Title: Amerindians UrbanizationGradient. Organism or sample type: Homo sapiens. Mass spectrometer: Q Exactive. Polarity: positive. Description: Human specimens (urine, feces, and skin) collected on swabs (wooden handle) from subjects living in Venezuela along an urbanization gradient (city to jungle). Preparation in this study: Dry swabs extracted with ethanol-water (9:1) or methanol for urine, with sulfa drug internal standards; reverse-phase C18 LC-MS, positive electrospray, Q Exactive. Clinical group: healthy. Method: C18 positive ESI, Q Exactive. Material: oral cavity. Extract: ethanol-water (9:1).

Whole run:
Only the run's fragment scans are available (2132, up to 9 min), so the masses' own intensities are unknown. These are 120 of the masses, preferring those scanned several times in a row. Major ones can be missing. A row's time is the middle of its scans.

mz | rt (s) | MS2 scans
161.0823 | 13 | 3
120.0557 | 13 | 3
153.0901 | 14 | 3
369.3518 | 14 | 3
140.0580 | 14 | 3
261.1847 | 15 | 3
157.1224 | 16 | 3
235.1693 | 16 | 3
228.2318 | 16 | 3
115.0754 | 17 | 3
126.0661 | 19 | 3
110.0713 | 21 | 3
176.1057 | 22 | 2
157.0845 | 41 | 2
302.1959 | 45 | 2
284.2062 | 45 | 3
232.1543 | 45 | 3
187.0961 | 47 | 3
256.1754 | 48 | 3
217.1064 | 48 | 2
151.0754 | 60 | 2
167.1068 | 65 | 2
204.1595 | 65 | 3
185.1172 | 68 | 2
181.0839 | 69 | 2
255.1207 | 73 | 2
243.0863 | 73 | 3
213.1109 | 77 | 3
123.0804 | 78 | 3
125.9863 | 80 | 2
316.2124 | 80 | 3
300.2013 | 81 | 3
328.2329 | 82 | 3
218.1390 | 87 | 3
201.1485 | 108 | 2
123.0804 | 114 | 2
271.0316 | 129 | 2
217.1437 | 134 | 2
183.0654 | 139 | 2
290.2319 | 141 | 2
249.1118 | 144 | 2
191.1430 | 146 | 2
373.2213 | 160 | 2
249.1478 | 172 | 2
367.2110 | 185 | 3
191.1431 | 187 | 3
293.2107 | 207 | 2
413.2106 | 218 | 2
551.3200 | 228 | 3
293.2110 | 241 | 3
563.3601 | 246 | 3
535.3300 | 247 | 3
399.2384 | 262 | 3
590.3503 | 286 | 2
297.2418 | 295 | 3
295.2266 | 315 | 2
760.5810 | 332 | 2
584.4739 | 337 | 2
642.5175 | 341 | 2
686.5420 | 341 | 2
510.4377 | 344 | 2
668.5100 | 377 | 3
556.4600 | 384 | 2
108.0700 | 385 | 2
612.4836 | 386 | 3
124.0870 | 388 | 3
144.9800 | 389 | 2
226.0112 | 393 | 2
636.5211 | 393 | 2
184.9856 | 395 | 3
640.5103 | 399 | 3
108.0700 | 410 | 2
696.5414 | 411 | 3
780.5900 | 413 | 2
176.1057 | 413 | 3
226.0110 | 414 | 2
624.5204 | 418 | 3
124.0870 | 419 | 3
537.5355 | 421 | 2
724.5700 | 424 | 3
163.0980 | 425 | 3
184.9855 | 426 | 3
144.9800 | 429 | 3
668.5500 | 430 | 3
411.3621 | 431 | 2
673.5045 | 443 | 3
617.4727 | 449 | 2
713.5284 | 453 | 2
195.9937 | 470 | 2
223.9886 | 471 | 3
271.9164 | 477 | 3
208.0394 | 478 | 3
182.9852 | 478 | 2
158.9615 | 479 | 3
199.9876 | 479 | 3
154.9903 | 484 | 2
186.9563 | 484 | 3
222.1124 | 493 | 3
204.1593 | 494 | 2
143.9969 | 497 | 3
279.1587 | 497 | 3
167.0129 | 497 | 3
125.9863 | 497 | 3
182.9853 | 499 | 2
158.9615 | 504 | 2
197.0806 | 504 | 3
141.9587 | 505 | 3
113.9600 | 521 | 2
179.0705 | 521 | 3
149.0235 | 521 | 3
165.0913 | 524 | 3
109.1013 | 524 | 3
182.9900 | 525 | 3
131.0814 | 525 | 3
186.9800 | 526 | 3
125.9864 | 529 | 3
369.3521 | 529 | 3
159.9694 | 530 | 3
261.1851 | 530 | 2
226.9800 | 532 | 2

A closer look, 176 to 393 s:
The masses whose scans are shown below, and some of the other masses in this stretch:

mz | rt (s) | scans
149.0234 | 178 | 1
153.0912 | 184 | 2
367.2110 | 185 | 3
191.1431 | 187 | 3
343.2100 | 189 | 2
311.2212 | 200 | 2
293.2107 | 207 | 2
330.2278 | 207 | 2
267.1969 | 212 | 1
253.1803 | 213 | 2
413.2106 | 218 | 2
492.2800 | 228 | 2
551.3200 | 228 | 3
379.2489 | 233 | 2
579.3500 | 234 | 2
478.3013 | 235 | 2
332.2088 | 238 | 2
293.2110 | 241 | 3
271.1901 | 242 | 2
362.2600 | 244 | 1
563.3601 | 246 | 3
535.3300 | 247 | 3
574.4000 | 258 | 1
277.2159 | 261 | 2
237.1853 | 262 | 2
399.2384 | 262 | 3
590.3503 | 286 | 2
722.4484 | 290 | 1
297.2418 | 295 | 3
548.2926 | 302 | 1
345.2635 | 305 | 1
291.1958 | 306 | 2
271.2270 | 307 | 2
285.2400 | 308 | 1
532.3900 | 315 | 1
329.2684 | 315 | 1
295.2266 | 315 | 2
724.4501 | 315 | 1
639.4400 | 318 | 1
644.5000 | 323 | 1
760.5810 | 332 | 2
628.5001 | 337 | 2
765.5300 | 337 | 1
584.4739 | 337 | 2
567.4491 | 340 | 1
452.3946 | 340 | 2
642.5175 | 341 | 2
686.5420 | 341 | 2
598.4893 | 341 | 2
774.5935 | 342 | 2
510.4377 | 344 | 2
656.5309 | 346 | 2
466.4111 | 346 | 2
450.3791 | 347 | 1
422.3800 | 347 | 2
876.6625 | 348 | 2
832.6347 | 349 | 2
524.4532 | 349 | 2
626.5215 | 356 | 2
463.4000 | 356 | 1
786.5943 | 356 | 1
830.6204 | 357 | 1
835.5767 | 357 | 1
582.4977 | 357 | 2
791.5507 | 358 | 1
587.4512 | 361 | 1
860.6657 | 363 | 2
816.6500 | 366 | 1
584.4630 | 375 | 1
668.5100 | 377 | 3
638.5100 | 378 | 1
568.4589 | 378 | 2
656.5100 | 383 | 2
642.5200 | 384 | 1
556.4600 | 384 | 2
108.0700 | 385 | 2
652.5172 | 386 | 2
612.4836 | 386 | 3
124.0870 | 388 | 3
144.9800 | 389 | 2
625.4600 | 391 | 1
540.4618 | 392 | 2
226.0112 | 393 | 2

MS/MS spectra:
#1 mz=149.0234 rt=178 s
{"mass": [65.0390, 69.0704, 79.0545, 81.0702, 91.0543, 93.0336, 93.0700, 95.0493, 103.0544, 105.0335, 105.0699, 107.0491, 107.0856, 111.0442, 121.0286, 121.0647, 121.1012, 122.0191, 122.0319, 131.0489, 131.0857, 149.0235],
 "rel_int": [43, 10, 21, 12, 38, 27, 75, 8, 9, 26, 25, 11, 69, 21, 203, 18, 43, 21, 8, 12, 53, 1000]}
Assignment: The ion is C8H5O3+.

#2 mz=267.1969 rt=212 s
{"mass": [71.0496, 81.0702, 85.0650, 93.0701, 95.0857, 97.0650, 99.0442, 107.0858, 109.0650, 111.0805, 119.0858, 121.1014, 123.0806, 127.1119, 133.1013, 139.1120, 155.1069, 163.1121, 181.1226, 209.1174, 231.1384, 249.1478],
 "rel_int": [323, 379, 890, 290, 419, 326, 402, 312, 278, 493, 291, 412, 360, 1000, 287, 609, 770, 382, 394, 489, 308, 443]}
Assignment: Likely formula C16H26O3 ([M+H]+, ion C16H27O3+). (p = 0.78)

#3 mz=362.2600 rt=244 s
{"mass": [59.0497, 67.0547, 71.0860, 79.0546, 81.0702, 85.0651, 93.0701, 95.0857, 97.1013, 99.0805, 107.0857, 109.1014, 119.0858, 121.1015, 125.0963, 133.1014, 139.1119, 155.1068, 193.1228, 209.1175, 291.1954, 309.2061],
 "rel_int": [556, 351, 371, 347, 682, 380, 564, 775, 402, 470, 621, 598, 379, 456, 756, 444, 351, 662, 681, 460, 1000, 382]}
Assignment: Fragments with one fitting formula: 109.1014 C8H13+, 107.0857 C8H11+, 95.0857 C7H11+, 93.0701 C7H9+, 81.0702 C6H9+.

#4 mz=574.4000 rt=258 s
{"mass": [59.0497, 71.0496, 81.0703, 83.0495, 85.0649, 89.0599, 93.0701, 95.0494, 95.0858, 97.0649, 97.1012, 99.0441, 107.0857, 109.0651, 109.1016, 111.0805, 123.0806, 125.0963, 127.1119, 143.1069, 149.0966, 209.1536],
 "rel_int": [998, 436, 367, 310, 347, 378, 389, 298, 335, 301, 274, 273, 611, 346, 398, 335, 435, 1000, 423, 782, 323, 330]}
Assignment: Fragments with one fitting formula: 143.1069 C8H15O2+, 127.1119 C8H15O+, 107.0857 C8H11+, 71.0496 C4H7O+, 59.0497 C3H7O+.

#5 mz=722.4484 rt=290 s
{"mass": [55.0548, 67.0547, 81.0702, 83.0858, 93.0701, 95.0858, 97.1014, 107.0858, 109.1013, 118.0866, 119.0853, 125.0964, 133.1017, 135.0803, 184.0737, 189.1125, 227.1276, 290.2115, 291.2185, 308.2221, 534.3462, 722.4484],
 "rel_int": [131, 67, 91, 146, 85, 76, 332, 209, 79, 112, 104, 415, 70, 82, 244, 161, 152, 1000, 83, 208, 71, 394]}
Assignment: Candidate ion formulas, none certain: C39H64NO11+, score 0.56. Fragments with one fitting formula: 118.0866 C5H12NO2+, 107.0858 C8H11+, 97.1014 C7H13+, 83.0858 C6H11+, 55.0548 C4H7+.

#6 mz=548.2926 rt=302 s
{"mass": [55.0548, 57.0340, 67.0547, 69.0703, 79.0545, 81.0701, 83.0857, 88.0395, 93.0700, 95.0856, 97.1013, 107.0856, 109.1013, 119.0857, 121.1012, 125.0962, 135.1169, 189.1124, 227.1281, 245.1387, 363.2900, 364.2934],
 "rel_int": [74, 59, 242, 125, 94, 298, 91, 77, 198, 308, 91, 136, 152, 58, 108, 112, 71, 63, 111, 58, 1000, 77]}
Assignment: Fragments with one fitting formula: 109.1013 C8H13+, 95.0856 C7H11+, 93.0700 C7H9+, 81.0701 C6H9+, 67.0547 C5H7+.

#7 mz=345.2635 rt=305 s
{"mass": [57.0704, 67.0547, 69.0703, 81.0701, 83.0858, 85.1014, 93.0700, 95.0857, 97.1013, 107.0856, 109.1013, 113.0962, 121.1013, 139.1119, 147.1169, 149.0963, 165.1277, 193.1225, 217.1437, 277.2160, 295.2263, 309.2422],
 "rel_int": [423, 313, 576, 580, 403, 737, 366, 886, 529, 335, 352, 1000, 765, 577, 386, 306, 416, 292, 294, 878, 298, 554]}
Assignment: Tentatively the lipid FA 18:1;O3 methyl ester (C19H36O5, [M+H]+). (p = 0.53)

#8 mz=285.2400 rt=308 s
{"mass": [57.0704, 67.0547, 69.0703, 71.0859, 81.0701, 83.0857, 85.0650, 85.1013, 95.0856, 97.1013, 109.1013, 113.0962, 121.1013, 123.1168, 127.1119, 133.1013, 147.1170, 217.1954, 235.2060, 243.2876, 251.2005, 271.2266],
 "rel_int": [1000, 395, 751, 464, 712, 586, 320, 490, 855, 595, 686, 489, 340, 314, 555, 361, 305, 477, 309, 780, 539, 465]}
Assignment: Fragments with one fitting formula: 85.1013 C6H13+, 83.0857 C6H11+, 81.0701 C6H9+, 69.0703 C5H9+, 57.0704 C4H9+.

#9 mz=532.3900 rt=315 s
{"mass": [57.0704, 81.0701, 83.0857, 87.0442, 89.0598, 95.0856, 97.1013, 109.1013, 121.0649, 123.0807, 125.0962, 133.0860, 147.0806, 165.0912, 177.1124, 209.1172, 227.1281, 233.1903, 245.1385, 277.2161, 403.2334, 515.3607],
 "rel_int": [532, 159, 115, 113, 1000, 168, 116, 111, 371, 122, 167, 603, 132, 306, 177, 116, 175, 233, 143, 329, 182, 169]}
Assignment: Fragments with one fitting formula: 97.1013 C7H13+, 95.0856 C7H11+, 89.0598 C4H9O2+, 81.0701 C6H9+, 57.0704 C4H9+. Often a marker: 89.0598 (polyethylene glycol unit); isomers are possible.

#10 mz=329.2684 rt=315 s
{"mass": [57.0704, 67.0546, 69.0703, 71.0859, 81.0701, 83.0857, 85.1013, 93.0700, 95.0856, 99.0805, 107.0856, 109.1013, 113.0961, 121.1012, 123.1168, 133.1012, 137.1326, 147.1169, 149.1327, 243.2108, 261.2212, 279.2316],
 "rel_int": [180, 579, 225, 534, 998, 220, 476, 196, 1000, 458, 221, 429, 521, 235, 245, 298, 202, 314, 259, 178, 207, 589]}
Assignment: Tentatively the lipid FA 18:1;O2 methyl ester (C19H36O4, [M+H]+). (p = 0.58)

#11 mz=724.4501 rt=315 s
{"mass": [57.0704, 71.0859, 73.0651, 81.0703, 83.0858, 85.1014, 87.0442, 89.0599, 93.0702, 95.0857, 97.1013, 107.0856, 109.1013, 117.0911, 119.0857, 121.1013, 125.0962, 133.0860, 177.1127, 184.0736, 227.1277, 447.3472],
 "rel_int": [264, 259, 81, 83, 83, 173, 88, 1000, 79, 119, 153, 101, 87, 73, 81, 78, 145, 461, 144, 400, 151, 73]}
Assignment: Fragments with one fitting formula: 97.1013 C7H13+, 89.0599 C4H9O2+, 85.1014 C6H13+, 71.0859 C5H11+, 57.0704 C4H9+. Often a marker: 89.0599 (polyethylene glycol unit); isomers are possible.

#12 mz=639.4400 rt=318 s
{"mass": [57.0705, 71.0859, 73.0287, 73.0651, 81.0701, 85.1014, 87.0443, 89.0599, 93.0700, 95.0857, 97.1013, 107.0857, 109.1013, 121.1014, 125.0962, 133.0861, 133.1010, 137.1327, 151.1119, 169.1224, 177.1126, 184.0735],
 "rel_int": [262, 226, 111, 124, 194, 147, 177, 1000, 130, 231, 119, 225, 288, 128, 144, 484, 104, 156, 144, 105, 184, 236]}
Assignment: Fragments with one fitting formula: 109.1013 C8H13+, 95.0857 C7H11+, 89.0599 C4H9O2+, 71.0859 C5H11+, 57.0705 C4H9+. Often a marker: 89.0599 (polyethylene glycol unit); isomers are possible.

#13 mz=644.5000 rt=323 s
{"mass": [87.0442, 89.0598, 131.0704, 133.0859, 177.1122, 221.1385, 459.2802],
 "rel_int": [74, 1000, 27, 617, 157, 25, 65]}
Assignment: Fragments with one fitting formula: 89.0598 C4H9O2+, 87.0442 C4H7O2+. Often a marker: 89.0598 (polyethylene glycol unit); isomers are possible.

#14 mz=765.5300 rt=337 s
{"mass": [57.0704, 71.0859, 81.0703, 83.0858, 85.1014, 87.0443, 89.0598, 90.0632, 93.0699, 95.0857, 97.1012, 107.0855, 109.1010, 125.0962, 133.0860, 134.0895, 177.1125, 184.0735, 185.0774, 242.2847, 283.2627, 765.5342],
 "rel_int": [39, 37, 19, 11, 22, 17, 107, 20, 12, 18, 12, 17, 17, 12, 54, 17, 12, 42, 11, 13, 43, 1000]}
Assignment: Fragments with one fitting formula: 89.0598 C4H9O2+, 85.1014 C6H13+, 81.0703 C6H9+, 71.0859 C5H11+, 57.0704 C4H9+. Often a marker: 89.0598 (polyethylene glycol unit); isomers are possible.

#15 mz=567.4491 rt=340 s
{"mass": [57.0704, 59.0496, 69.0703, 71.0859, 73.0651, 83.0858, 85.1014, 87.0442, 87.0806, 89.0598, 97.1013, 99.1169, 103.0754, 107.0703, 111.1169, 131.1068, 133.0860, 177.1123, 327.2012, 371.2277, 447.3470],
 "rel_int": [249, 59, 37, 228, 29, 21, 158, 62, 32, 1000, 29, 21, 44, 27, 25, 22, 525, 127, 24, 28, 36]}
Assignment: [M+H]+ of C30H62O9; a weak lead is CCCCCCCCCCCCCCOCCOCCOCCOCCOCCOCCOCCOCCO or something close to it. (p = 0.51)

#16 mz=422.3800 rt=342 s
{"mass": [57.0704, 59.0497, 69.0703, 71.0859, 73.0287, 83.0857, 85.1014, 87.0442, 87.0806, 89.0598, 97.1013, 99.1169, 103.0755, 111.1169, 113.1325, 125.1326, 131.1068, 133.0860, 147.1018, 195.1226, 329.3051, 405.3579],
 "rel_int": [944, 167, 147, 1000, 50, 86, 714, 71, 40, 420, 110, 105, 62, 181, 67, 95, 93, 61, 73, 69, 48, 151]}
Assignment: Candidate ion formulas, none certain: C30H48N+, score 0.11. Fragments with one fitting formula: 111.1169 C8H15+, 89.0598 C4H9O2+, 85.1014 C6H13+, 71.0859 C5H11+, 57.0704 C4H9+. Often a marker: 89.0598 (polyethylene glycol unit); isomers are possible.

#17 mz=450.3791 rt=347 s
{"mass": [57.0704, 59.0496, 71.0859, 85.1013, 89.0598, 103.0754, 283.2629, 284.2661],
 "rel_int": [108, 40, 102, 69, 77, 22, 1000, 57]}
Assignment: The ion is C24H52NO6+. Much of the strong signal is not assigned to this ion.

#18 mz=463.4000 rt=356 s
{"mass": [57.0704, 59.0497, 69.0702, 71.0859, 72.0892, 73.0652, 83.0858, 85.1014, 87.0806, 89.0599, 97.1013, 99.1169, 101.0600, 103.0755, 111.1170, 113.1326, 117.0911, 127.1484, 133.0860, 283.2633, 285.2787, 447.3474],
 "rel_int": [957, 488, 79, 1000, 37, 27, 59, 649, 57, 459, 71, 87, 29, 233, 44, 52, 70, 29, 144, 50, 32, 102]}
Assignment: Best ion formula, uncertain: C26H55O6+. (p = 0.56).
Candidates for C26H54O6 [M+H]+, with the chance of each: CCCCCCCCCCCCCOCC(C)OCC(C)OCC(C)OCCOCCO 0.40; not listed 0.60

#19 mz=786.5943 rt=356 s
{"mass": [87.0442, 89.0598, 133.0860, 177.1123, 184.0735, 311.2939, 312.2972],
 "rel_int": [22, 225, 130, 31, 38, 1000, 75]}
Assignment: [M+NH4]+ of C40H80O13; a weak lead is CCCCCCCCCCCCCCCCCC(=O)OCCOCCOCCOCCOCCOCCOCCOCCOCCOCCOCCO or something close to it. (p = 0.68)

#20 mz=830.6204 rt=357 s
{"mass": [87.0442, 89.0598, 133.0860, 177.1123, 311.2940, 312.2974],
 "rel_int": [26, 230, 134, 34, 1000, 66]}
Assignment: [M+NH4]+ of C42H84O14; probably CCCCCCCCCCCCCCCCCC(=O)OCCOCCOCCOCCOCCOCCOCCOCCOCCOCCOCCOCCO or a near isomer. (p = 0.73)

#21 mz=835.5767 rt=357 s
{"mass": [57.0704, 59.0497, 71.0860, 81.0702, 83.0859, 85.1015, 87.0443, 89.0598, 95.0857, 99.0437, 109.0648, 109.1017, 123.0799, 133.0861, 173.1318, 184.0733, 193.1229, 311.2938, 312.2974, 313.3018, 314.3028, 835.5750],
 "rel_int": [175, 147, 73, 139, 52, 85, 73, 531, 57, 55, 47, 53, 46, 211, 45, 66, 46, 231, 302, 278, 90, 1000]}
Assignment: Appears at about the same time as scan 20, and the two masses fit one molecule, C42H84O14, as [M+NH4]+ there and [M+Na]+ here. [M+Na]+ of C42H84O14; a weak lead is CCCCCCCCCCCCCCCCCC(=O)OCCOCCOCCOCCOCCOCCOCCOCCOCCOCCOCCOCCO or something close to it. (p = 0.68) Likely class: Fatty Acyls. This ion alone may not settle the call.

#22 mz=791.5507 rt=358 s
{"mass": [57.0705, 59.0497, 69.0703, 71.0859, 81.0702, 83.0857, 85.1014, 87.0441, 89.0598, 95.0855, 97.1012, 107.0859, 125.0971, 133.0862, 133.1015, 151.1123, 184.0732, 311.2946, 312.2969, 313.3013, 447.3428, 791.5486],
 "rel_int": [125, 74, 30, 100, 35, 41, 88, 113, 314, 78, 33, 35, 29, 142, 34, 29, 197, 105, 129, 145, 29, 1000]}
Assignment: Elutes with scan 19, and the two masses fit one molecule, C40H80O13, as [M+NH4]+ there and [M+Na]+ here. Going by this scan only: Fragments with one fitting formula: 89.0598 C4H9O2+, 87.0441 C4H7O2+, 85.1014 C6H13+, 71.0859 C5H11+, 57.0705 C4H9+. Often a marker: 89.0598 (polyethylene glycol unit); isomers are possible.

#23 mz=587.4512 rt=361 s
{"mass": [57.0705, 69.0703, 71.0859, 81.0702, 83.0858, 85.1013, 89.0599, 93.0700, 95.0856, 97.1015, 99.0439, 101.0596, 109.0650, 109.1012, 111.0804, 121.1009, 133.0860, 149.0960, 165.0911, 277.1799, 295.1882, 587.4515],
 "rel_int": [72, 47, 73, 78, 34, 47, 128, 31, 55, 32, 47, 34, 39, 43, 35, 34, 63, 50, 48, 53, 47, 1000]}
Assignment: Likely formula C31H64O8 ([M+Na]+, ion C31H64NaO8+). This ion alone may not settle the call. (p = 0.72)

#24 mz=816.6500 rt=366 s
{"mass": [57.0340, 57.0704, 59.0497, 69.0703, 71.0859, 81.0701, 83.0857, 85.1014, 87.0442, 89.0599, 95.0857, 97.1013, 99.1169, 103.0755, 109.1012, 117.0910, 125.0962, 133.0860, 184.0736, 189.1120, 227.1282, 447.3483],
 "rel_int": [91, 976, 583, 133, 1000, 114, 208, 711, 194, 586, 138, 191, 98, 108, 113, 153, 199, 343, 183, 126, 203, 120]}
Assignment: Fragments with one fitting formula: 89.0599 C4H9O2+, 85.1014 C6H13+, 71.0859 C5H11+, 59.0497 C3H7O+, 57.0704 C4H9+. Often a marker: 89.0599 (polyethylene glycol unit); isomers are possible.

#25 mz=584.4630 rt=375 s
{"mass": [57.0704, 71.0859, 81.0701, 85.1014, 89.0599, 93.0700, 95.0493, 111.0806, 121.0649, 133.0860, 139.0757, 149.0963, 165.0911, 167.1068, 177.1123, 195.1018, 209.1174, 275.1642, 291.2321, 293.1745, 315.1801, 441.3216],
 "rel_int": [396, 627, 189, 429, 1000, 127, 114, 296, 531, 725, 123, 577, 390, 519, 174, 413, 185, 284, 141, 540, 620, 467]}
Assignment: Fragments with one fitting formula: 89.0599 C4H9O2+, 85.1014 C6H13+, 81.0701 C6H9+, 71.0859 C5H11+, 57.0704 C4H9+. Often a marker: 89.0599 (polyethylene glycol unit); isomers are possible.

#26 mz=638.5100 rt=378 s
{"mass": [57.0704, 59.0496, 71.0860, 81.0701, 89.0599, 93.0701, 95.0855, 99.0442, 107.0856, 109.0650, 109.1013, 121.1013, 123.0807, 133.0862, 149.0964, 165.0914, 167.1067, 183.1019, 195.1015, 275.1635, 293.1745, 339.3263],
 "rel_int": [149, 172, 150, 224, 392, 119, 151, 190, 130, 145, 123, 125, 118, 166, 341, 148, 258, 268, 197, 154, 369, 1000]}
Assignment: Candidate ion formulas, none certain: C34H73NO7P+, score 0.11. Fragments with one fitting formula: 149.0964 C10H13O+, 95.0855 C7H11+, 89.0599 C4H9O2+, 81.0701 C6H9+, 59.0496 C3H7O+. Often a marker: 89.0599 (polyethylene glycol unit); isomers are possible.

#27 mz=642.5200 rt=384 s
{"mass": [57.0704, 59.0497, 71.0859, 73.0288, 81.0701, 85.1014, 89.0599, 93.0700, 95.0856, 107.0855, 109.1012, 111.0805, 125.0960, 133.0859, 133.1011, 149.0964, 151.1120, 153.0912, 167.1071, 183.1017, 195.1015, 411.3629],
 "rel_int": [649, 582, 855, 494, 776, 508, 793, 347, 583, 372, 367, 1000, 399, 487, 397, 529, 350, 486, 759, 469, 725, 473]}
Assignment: Fragments with one fitting formula: 95.0856 C7H11+, 89.0599 C4H9O2+, 81.0701 C6H9+, 71.0859 C5H11+, 57.0704 C4H9+. Often a marker: 89.0599 (polyethylene glycol unit); isomers are possible.

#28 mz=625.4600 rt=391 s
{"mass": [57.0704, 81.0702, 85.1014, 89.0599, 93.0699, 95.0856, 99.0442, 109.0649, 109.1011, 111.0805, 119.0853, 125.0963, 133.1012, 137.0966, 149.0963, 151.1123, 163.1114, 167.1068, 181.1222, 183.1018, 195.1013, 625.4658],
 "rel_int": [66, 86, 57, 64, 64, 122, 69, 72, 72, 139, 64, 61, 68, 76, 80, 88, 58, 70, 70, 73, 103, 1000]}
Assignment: Fragments with one fitting formula: 151.1123 C10H15O+, 149.0963 C10H13O+, 137.0966 C9H13O+, 95.0856 C7H11+, 81.0702 C6H9+.

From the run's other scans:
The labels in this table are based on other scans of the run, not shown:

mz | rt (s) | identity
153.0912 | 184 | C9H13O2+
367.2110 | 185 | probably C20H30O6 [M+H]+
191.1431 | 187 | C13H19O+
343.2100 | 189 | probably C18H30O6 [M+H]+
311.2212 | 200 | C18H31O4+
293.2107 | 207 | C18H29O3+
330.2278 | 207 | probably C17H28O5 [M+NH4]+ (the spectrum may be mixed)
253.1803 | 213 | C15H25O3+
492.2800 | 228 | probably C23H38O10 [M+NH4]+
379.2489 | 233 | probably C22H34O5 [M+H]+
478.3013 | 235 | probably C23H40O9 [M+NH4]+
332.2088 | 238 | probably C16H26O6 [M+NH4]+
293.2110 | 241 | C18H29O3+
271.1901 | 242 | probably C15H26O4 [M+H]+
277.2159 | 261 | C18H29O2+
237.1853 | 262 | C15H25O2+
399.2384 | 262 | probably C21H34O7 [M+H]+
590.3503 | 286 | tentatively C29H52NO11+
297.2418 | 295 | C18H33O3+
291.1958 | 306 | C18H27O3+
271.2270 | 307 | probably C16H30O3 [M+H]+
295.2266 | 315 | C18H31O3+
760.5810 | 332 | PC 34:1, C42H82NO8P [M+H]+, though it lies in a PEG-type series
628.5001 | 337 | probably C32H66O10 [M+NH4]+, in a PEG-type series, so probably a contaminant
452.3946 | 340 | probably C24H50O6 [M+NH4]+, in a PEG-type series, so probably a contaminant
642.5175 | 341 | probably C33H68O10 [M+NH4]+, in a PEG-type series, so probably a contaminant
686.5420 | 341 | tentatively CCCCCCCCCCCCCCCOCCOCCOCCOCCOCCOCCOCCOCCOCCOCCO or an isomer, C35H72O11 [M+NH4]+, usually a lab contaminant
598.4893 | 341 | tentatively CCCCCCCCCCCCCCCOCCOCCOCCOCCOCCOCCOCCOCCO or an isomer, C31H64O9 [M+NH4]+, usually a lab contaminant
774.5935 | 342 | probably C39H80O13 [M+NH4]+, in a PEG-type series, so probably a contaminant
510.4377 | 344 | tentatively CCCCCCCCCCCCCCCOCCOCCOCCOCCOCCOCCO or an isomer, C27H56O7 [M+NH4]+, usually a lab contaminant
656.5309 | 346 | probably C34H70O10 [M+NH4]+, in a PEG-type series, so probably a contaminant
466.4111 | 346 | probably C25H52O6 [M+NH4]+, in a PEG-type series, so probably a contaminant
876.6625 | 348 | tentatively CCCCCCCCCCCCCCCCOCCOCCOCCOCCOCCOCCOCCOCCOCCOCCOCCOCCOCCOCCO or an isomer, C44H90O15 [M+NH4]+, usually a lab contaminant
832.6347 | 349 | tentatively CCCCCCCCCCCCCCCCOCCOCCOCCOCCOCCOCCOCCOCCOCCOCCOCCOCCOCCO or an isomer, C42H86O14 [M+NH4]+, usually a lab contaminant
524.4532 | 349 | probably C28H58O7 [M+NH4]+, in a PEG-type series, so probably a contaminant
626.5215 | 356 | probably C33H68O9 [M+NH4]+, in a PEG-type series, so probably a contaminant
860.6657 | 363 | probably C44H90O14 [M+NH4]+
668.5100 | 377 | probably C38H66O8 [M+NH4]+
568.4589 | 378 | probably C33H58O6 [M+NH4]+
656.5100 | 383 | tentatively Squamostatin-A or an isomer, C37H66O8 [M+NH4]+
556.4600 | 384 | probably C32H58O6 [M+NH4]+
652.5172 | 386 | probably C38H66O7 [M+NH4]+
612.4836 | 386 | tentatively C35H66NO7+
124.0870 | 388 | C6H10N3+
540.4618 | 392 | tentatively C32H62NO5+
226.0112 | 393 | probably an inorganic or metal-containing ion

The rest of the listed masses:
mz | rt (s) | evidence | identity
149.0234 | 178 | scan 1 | probably C8H5O3+
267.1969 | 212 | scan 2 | probably C16H26O3 [M+H]+
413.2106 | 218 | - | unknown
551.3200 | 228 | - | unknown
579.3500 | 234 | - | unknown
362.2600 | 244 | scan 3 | unknown
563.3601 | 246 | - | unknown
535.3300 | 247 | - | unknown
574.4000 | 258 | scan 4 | unknown
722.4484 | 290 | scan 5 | unknown
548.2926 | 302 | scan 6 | unknown
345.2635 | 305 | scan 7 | tentatively FA 18:1;O3 methyl ester, C19H36O5 [M+H]+
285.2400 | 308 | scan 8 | unknown
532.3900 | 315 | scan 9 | unknown
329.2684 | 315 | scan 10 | tentatively FA 18:1;O2 methyl ester, C19H36O4 [M+H]+
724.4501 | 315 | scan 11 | unknown
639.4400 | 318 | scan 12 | unknown
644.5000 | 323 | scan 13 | unknown
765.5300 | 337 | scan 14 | unknown
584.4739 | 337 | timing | probably [M+NH4]+ of the molecule that gives 567.4491 (tentatively CCCCCCCCCCCCCCOCCOCCOCCOCCOCCOCCOCCOCCO or an isomer), usually a lab contaminant
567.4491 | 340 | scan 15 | tentatively CCCCCCCCCCCCCCOCCOCCOCCOCCOCCOCCOCCOCCO or an isomer, C30H62O9 [M+H]+, usually a lab contaminant
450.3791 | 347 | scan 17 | probably C24H52NO6+ (the spectrum may be mixed)
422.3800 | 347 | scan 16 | unknown
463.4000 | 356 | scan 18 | tentatively C26H55O6+
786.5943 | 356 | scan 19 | tentatively CCCCCCCCCCCCCCCCCC(=O)OCCOCCOCCOCCOCCOCCOCCOCCOCCOCCOCCO or an isomer, C40H80O13 [M+NH4]+, usually a lab contaminant
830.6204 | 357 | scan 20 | likely CCCCCCCCCCCCCCCCCC(=O)OCCOCCOCCOCCOCCOCCOCCOCCOCCOCCOCCOCCO or an isomer, C42H84O14 [M+NH4]+, usually a lab contaminant
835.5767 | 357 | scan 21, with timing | probably [M+Na]+ of the molecule that gives 830.6204 (C42H84O14), usually a lab contaminant
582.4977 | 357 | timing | probably [M+NH4]+ of the molecule that gives 587.4512 (C31H64O8)
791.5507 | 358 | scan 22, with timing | probably [M+Na]+ of the molecule that gives 786.5943 (C40H80O13), usually a lab contaminant
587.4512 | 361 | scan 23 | probably C31H64O8 [M+Na]+
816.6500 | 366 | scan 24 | unknown
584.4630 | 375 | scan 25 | unknown
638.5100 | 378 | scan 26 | unknown
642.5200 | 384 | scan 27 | unknown
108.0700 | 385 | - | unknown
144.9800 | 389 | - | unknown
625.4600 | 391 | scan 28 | unknown

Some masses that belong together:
- At 340 s, 2 masses probably come from one molecule, tentatively CCCCCCCCCCCCCCOCCOCCOCCOCCOCCOCCOCCOCCO or an isomer (C30H62O9), usually a lab contaminant: 567.4491 [M+H]+ and 584.4739 [M+NH4]+.
- At 356 s, 2 masses probably come from one molecule, tentatively CCCCCCCCCCCCCCCCCC(=O)OCCOCCOCCOCCOCCOCCOCCOCCOCCOCCOCCO or an isomer (C40H80O13), usually a lab contaminant: 786.5943 [M+NH4]+ and 791.5507 [M+Na]+.
- At 357 s, 2 masses probably come from one molecule, likely CCCCCCCCCCCCCCCCCC(=O)OCCOCCOCCOCCOCCOCCOCCOCCOCCOCCOCCOCCO or an isomer (C42H84O14), usually a lab contaminant: 830.6204 [M+NH4]+ and 835.5767 [M+Na]+.
- At 361 s, 2 masses probably come from one molecule, C31H64O8: 587.4512 [M+Na]+ and 582.4977 [M+NH4]+.